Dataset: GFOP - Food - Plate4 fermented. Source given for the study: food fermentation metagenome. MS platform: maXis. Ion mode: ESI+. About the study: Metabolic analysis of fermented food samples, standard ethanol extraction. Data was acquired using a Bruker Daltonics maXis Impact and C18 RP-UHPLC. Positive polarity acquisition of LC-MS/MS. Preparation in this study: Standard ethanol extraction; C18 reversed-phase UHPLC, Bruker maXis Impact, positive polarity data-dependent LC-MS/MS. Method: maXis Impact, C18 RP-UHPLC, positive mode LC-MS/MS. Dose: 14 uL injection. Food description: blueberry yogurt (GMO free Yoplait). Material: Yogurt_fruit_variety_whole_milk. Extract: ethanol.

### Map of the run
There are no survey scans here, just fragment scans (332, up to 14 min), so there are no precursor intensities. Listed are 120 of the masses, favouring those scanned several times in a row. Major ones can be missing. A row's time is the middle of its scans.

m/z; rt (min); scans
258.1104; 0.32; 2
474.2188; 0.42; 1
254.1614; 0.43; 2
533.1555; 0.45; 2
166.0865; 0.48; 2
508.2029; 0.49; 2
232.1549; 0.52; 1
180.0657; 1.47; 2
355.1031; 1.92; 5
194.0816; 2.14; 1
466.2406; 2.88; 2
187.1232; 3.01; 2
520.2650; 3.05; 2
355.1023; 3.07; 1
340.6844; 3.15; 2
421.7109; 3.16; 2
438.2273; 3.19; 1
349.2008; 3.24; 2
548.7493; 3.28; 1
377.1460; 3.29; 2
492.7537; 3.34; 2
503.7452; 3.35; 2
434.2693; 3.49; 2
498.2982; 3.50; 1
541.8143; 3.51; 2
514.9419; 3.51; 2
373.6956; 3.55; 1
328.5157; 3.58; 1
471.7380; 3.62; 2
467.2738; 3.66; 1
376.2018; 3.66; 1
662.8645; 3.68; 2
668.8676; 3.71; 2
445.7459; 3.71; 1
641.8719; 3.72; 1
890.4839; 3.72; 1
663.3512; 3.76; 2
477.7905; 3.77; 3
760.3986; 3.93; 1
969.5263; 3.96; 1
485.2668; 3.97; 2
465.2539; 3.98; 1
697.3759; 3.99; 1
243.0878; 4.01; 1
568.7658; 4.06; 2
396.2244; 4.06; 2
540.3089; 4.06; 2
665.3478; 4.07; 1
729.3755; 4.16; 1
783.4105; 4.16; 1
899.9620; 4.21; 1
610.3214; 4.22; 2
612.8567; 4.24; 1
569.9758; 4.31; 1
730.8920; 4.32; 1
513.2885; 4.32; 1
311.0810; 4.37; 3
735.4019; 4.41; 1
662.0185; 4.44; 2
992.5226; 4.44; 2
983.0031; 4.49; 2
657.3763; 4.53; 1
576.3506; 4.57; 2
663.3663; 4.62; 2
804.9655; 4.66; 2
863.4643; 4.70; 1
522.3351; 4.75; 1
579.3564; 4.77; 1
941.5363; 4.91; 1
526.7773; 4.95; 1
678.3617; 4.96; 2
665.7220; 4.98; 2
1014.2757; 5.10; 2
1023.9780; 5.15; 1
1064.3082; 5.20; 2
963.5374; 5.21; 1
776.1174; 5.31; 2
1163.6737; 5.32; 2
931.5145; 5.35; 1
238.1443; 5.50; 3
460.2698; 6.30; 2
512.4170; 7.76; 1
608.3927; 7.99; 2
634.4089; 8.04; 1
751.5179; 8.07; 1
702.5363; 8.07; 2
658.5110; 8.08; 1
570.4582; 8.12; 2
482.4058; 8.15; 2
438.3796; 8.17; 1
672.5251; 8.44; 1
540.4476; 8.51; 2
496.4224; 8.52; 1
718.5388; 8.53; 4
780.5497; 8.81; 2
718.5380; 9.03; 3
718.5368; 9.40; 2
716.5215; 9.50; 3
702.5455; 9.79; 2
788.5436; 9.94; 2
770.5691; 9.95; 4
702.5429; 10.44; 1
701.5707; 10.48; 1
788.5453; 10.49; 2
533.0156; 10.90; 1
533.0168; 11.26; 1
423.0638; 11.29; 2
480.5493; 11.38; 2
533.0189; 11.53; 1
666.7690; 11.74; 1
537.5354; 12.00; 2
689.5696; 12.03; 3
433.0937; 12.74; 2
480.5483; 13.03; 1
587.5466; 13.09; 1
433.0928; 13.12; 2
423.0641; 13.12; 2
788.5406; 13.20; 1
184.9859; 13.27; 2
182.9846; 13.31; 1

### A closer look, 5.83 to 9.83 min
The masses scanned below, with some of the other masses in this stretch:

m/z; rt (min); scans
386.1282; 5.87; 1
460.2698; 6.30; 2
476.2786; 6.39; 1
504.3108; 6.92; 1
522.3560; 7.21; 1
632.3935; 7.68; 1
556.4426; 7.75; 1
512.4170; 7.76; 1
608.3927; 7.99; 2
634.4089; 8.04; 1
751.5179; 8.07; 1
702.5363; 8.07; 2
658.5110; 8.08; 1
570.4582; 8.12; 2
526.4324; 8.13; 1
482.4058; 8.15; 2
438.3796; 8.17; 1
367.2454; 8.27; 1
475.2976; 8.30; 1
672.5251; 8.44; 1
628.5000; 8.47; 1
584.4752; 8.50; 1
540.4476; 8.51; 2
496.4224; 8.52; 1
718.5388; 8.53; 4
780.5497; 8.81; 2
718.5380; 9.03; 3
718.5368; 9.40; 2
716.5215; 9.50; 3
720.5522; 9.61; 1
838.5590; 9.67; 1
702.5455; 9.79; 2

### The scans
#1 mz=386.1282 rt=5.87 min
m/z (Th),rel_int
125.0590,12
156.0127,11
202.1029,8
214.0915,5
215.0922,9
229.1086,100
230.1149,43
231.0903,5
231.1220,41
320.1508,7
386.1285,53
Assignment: C18H20N5O3S+; most likely C18H19N5O3S as [M+H]+. No structure assigned.
Fragment ions:
- 215.0922 C11H11N4O+ (loss of C7H9NO2S)
- 229.1086 C12H13N4O+ (loss of C6H7NO2S)
- 320.1508 C18H18N5O+ (loss of H2O2S)
- 386.1285 C18H20N5O3S+ (precursor)
Ranked candidates for C18H19N5O3S [M+H]+:
- Nc1ccc(S(=O)(=O)Nc2nc3ccccc3nc2N2CCOCC2)cc1, p=0.11
- not listed, p=0.89

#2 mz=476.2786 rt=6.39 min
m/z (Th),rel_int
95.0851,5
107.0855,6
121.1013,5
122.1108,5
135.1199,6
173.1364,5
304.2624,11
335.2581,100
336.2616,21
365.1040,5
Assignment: Level 3: LPE 18:3 | C23H42NO7P | [M+H]+.
Fragment ions:
- 95.0851 C7H11+
- 107.0855 C8H11+
- 121.1013 C9H13+
- 335.2581 C21H35O3+ (loss of C2H8NO4P)

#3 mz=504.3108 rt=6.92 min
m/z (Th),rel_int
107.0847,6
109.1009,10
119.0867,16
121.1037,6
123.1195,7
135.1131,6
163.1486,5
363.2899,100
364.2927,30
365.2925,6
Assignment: LPE 20:3, C25H46NO7P, [M+H]+; lysophosphatidylethanolamine by its class-specific fragments.
Fragment ions:
- 109.1009 C8H13+
- 119.0867 C9H11+
- 163.1486 C12H19+
- 363.2899 C23H39O3+ (loss of C2H8NO4P)

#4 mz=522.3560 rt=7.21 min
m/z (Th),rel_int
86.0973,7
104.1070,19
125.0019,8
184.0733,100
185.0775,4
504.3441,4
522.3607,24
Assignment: LPC 18:1, C26H52NO7P, [M+H]+; lysophosphatidylcholine by its class-specific fragments.
Fragment ions:
- 86.0973 C5H12N+
- 104.1070 C5H14NO+
- 184.0733 C5H15NO4P+
- 504.3441 C26H51NO6P+ (loss of H2O)
- 522.3607 C26H53NO7P+ (precursor)

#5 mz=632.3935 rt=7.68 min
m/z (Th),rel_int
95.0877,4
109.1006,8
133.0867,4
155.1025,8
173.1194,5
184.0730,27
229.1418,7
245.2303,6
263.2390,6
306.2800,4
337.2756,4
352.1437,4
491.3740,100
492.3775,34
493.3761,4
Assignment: Composition C32H59NO9P+; not identified further.
Fragment ions:
- 109.1006 C8H13+
- 184.0730 C5H15NO4P+
- 337.2756 C21H37O3+
- 491.3740 C30H51O5+ (loss of C2H8NO4P)

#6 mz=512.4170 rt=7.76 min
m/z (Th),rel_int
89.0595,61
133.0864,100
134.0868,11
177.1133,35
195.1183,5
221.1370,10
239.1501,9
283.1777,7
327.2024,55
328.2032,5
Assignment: C26H58NO8+; most likely C26H54O8 as [M+NH4]+. No structure assigned.
Fragment ions:
- 89.0595 C4H9O2+
- 133.0864 C6H13O3+
- 177.1133 C8H17O4+
- 239.1501 C10H23O6+
- 327.2024 C14H31O8+ (loss of C12H27N)
Ranked candidates for C26H54O8 [M+NH4]+:
- Dodecylheptaglycol, CCCCCCCCCCCCOCCOCCOCCOCCOCCOCCOCCO, p=0.38
- CCCCCCCCCCC(C)OCCOCCOCCOCCOCCOCCOCCO (in silico), p=0.04
- CCCCCCCC(CCCC)OCCOCCOCCOCCOCCOCCOCCO, p=0.04
- not listed, p=0.54

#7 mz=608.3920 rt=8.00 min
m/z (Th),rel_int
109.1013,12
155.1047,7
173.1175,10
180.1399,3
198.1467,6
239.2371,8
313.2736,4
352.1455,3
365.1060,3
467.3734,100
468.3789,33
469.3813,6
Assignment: Composition C30H59NO9P+; not identified further.
Fragment ions:
- 109.1013 C8H13+
- 173.1175 C9H17O3+
- 239.2371 C16H31O+
- 313.2736 C19H37O3+
- 467.3734 C28H51O5+ (loss of C2H8NO4P)

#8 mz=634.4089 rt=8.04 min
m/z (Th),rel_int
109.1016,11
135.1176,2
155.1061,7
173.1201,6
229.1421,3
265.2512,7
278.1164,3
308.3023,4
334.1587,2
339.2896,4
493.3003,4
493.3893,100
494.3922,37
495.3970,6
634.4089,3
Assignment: Composition C32H61NO9P+; not identified further.
Fragment ions:
- 109.1016 C8H13+
- 155.1061 C9H15O2+
- 339.2896 C21H39O3+
- 493.3893 C30H53O5+ (loss of C2H8NO4P)
- 634.4089 C32H61NO9P+ (precursor)

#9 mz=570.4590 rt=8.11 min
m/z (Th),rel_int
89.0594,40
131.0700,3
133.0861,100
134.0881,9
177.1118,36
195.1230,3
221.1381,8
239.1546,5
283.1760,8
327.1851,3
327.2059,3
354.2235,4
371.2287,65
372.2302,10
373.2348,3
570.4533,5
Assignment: C29H64NO9+; most likely C29H60O9 as [M+NH4]+. No structure assigned.
Fragment ions:
- 89.0594 C4H9O2+
- 133.0861 C6H13O3+
- 177.1118 C8H17O4+
- 221.1381 C10H21O5+
- 283.1760 C12H27O7+
- 371.2287 C16H35O9+ (loss of C13H29N)
- 570.4533 C29H64NO9+ (precursor)
Ranked candidates for C29H60O9 [M+NH4]+:
- CCCCCCCCCCCC(C)OCCOCCOCCOCCOCCOCCOCCOCCO, p=0.26
- CCCCCCCCCCCCCOCCOCCOCCOCCOCCOCCOCCOCCO, p=0.14
- CCCCCCCCCCC(CC)OCCOCCOCCOCCOCCOCCOCCOCCO (in silico), p=0.04
- CCCCCCC(CCCCCC)OCCOCCOCCOCCOCCOCCOCCOCCO (in silico), p=0.03
- not listed, p=0.53

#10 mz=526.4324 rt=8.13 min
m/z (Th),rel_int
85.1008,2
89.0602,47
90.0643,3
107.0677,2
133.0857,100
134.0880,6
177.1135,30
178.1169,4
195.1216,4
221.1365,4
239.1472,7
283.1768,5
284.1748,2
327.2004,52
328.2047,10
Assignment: C27H60NO8+; most likely C27H56O8 as [M+NH4]+. No structure assigned. Likely class: Organooxygen compounds.
Ranked candidates for C27H56O8 [M+NH4]+:
- CCCCCCCCCCCCCOCCOCCOCCOCCOCCOCCOCCO, p=0.19
- CCCCCCCCCCCC(C)OCCOCCOCCOCCOCCOCCOCCO (in silico), p=0.10
- not listed, p=0.71

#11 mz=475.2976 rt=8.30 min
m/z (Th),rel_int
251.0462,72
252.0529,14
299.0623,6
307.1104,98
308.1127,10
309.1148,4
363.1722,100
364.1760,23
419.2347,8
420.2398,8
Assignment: C28H44O4P+; most likely C28H43O4P as [M+H]+. No structure assigned.
Fragment ions:
- 307.1104 C16H20O4P+ (loss of C12H24)
- 363.1722 C20H28O4P+ (loss of C8H16)
- 419.2347 C24H36O4P+ (loss of C4H8)

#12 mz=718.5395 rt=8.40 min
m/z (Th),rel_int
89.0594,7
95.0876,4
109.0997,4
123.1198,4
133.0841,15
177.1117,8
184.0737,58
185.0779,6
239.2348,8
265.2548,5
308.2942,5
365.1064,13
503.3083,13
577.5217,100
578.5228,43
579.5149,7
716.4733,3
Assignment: Composition C39H77NO8P+; not identified further. Likely class: Glycerophospholipids.
Fragment ions:
- 184.0737 C5H15NO4P+
- 308.2942 C20H38NO+
- 577.5217 C37H69O4+ (loss of C2H8NO4P)

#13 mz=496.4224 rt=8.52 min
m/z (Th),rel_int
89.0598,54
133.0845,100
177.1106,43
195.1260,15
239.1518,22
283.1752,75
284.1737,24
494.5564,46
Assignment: Ion formula probably C26H58NO7+. A better scan would help confirm this.

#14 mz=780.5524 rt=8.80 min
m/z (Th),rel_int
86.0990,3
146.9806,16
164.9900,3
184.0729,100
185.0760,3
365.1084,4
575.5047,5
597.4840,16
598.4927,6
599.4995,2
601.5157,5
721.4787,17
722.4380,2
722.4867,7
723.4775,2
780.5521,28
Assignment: Ion formula probably C42H80NNaO8P+. Likely class: Glycerophospholipids.
Fragment ions:
- 575.5047 C37H67O4+
- 598.4927 C33H70NNaO4P+ (loss of C9H10O4)
- 601.5157 C37H70NaO4+ (loss of C5H10NO4P)
- 721.4787 C39H71NaO8P+ (loss of C3H9N)
- 780.5521 C42H80NNaO8P+ (precursor)

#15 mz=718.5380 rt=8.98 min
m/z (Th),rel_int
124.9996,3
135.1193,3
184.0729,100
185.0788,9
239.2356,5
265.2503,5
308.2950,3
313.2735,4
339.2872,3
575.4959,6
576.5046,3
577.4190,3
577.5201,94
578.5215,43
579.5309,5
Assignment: Composition C39H77NO8P+; not identified further.
Fragment ions:
- 184.0729 C5H15NO4P+
- 313.2735 C19H37O3+
- 577.5201 C37H69O4+ (loss of C2H8NO4P)

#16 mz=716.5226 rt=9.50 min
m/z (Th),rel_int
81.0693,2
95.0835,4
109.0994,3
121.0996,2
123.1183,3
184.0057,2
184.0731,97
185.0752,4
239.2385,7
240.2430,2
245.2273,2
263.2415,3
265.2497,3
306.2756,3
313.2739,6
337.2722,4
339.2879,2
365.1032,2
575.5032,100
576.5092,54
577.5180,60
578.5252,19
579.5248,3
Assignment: Composition C39H75NO8P+; not identified further. Likely class: Glycerophospholipids.
Fragment ions:
- 184.0731 C5H15NO4P+
- 313.2739 C19H37O3+
- 575.5032 C37H67O4+ (loss of C2H8NO4P)
- 577.5180 C37H69O4+ (loss of C2H6NO4P)

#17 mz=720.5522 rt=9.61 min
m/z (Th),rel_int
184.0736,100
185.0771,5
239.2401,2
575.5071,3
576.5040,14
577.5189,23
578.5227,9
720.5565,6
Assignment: PC 31:0, C39H78NO8P, [M+H]+; phosphatidylcholine by its class-specific fragments.
Fragment ions:
- 184.0736 C5H15NO4P+
- 577.5189 C37H69O4+
- 720.5565 C39H79NO8P+ (precursor)

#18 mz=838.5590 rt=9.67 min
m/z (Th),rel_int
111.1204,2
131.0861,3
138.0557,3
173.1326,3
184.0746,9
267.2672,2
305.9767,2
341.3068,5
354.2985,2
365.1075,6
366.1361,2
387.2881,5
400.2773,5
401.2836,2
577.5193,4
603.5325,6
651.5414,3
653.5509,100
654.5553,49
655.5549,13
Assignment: phosphatidylserine; PS 40:5; C46H80NO10P; [M+H]+.
Fragment ions:
- 341.3068 C21H41O3+
- 577.5193 C37H69O4+

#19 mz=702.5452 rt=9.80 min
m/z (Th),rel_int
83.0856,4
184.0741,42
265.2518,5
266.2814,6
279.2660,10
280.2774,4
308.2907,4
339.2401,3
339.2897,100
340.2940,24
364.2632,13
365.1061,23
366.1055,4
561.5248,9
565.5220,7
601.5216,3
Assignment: Composition C39H77NO7P+; not identified further.
Fragment ions:
- 184.0741 C5H15NO4P+
- 339.2897 C21H39O3+
- 364.2632 C25H34NO+
- 561.5248 C37H69O3+ (loss of C2H8NO4P)
- 565.5220 C36H69O4+ (loss of C3H8NO3P)

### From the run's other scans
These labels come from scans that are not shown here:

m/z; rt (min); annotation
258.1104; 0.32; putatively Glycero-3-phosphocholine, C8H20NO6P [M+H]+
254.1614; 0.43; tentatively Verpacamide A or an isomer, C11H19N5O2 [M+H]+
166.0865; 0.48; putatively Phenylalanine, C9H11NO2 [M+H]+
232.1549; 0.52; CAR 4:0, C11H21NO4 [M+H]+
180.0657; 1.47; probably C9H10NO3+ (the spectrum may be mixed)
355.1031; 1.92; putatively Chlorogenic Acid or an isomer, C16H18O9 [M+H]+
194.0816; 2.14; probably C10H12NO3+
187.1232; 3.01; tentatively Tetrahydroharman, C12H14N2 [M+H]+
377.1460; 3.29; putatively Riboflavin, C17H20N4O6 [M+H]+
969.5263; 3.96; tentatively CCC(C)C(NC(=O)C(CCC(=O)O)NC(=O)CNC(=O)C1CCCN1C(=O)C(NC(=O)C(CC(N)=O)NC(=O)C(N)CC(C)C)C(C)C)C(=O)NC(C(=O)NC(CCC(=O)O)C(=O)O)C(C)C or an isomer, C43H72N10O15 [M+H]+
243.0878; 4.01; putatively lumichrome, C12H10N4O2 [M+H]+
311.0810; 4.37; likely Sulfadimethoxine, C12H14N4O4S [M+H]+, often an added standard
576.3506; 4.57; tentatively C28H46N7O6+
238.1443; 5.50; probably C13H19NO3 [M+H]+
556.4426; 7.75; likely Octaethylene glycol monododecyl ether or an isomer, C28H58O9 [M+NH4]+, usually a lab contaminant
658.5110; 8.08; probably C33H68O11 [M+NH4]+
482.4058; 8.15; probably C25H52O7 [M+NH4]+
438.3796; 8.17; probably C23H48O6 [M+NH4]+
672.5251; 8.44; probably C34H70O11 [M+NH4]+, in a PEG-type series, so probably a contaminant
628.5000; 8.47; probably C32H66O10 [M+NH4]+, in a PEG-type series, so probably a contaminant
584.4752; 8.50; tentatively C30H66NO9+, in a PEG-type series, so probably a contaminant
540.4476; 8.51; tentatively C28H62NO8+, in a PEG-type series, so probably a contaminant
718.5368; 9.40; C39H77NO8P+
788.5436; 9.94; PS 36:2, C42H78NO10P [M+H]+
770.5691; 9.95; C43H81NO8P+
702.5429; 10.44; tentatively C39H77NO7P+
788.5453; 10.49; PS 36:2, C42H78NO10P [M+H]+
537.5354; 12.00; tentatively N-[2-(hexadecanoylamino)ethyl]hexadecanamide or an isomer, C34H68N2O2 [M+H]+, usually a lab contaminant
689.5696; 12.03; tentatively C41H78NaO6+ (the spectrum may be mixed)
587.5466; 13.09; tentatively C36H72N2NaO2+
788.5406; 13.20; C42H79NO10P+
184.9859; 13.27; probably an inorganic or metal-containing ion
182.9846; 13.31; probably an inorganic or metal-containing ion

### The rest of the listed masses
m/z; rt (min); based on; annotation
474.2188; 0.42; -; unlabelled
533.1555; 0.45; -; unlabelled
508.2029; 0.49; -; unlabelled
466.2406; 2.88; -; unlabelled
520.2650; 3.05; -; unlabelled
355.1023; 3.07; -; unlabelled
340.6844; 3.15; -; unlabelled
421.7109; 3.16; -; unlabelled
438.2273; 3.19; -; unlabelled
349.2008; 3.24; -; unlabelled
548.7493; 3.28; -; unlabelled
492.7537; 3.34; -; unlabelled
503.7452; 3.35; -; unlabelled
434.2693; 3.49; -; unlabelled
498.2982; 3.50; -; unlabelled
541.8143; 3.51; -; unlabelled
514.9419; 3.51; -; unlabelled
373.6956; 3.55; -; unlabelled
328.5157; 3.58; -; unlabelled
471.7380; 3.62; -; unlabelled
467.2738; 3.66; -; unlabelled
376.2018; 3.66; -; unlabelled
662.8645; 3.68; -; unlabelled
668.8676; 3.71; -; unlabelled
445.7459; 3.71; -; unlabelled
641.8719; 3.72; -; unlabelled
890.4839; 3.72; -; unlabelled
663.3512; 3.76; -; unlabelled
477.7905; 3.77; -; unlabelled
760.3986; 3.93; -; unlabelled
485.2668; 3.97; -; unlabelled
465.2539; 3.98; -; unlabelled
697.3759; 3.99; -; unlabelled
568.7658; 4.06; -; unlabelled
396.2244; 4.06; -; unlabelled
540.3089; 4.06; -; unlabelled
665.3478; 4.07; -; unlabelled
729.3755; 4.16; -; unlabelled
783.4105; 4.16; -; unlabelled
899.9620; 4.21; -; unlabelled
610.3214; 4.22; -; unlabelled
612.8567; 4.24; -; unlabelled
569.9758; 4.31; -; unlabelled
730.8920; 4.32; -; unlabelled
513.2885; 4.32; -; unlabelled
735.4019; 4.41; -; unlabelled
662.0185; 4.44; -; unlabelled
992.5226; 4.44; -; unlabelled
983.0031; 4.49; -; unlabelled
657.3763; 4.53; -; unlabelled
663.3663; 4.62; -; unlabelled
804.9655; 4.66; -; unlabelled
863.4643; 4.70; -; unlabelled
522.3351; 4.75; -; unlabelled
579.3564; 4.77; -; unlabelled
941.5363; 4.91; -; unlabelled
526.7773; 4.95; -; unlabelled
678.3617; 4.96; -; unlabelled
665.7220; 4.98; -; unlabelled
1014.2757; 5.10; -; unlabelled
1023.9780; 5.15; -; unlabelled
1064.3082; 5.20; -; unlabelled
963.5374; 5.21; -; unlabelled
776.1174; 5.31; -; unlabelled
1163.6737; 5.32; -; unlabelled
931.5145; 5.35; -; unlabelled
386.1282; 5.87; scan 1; probably C18H19N5O3S [M+H]+
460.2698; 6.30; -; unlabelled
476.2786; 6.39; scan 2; LPE 18:3, C23H42NO7P [M+H]+
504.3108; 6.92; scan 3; LPE 20:3, C25H46NO7P [M+H]+
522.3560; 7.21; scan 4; LPC 18:1, C26H52NO7P [M+H]+
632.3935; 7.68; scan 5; C32H59NO9P+
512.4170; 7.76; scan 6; probably C26H54O8 [M+NH4]+
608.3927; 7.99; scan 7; C30H59NO9P+
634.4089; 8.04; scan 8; C32H61NO9P+
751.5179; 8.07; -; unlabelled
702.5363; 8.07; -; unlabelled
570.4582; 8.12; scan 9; probably C29H60O9 [M+NH4]+
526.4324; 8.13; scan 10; probably C27H56O8 [M+NH4]+
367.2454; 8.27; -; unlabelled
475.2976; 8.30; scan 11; probably C28H43O4P [M+H]+
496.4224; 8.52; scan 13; tentatively C26H58NO7+, in a PEG-type series, so probably a contaminant
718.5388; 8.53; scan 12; C39H77NO8P+
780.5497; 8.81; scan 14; tentatively C42H80NNaO8P+
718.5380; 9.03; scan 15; C39H77NO8P+
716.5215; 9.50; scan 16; C39H75NO8P+
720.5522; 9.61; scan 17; PC 31:0, C39H78NO8P [M+H]+
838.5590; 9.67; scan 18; PS 40:5, C46H80NO10P [M+H]+
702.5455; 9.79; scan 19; C39H77NO7P+
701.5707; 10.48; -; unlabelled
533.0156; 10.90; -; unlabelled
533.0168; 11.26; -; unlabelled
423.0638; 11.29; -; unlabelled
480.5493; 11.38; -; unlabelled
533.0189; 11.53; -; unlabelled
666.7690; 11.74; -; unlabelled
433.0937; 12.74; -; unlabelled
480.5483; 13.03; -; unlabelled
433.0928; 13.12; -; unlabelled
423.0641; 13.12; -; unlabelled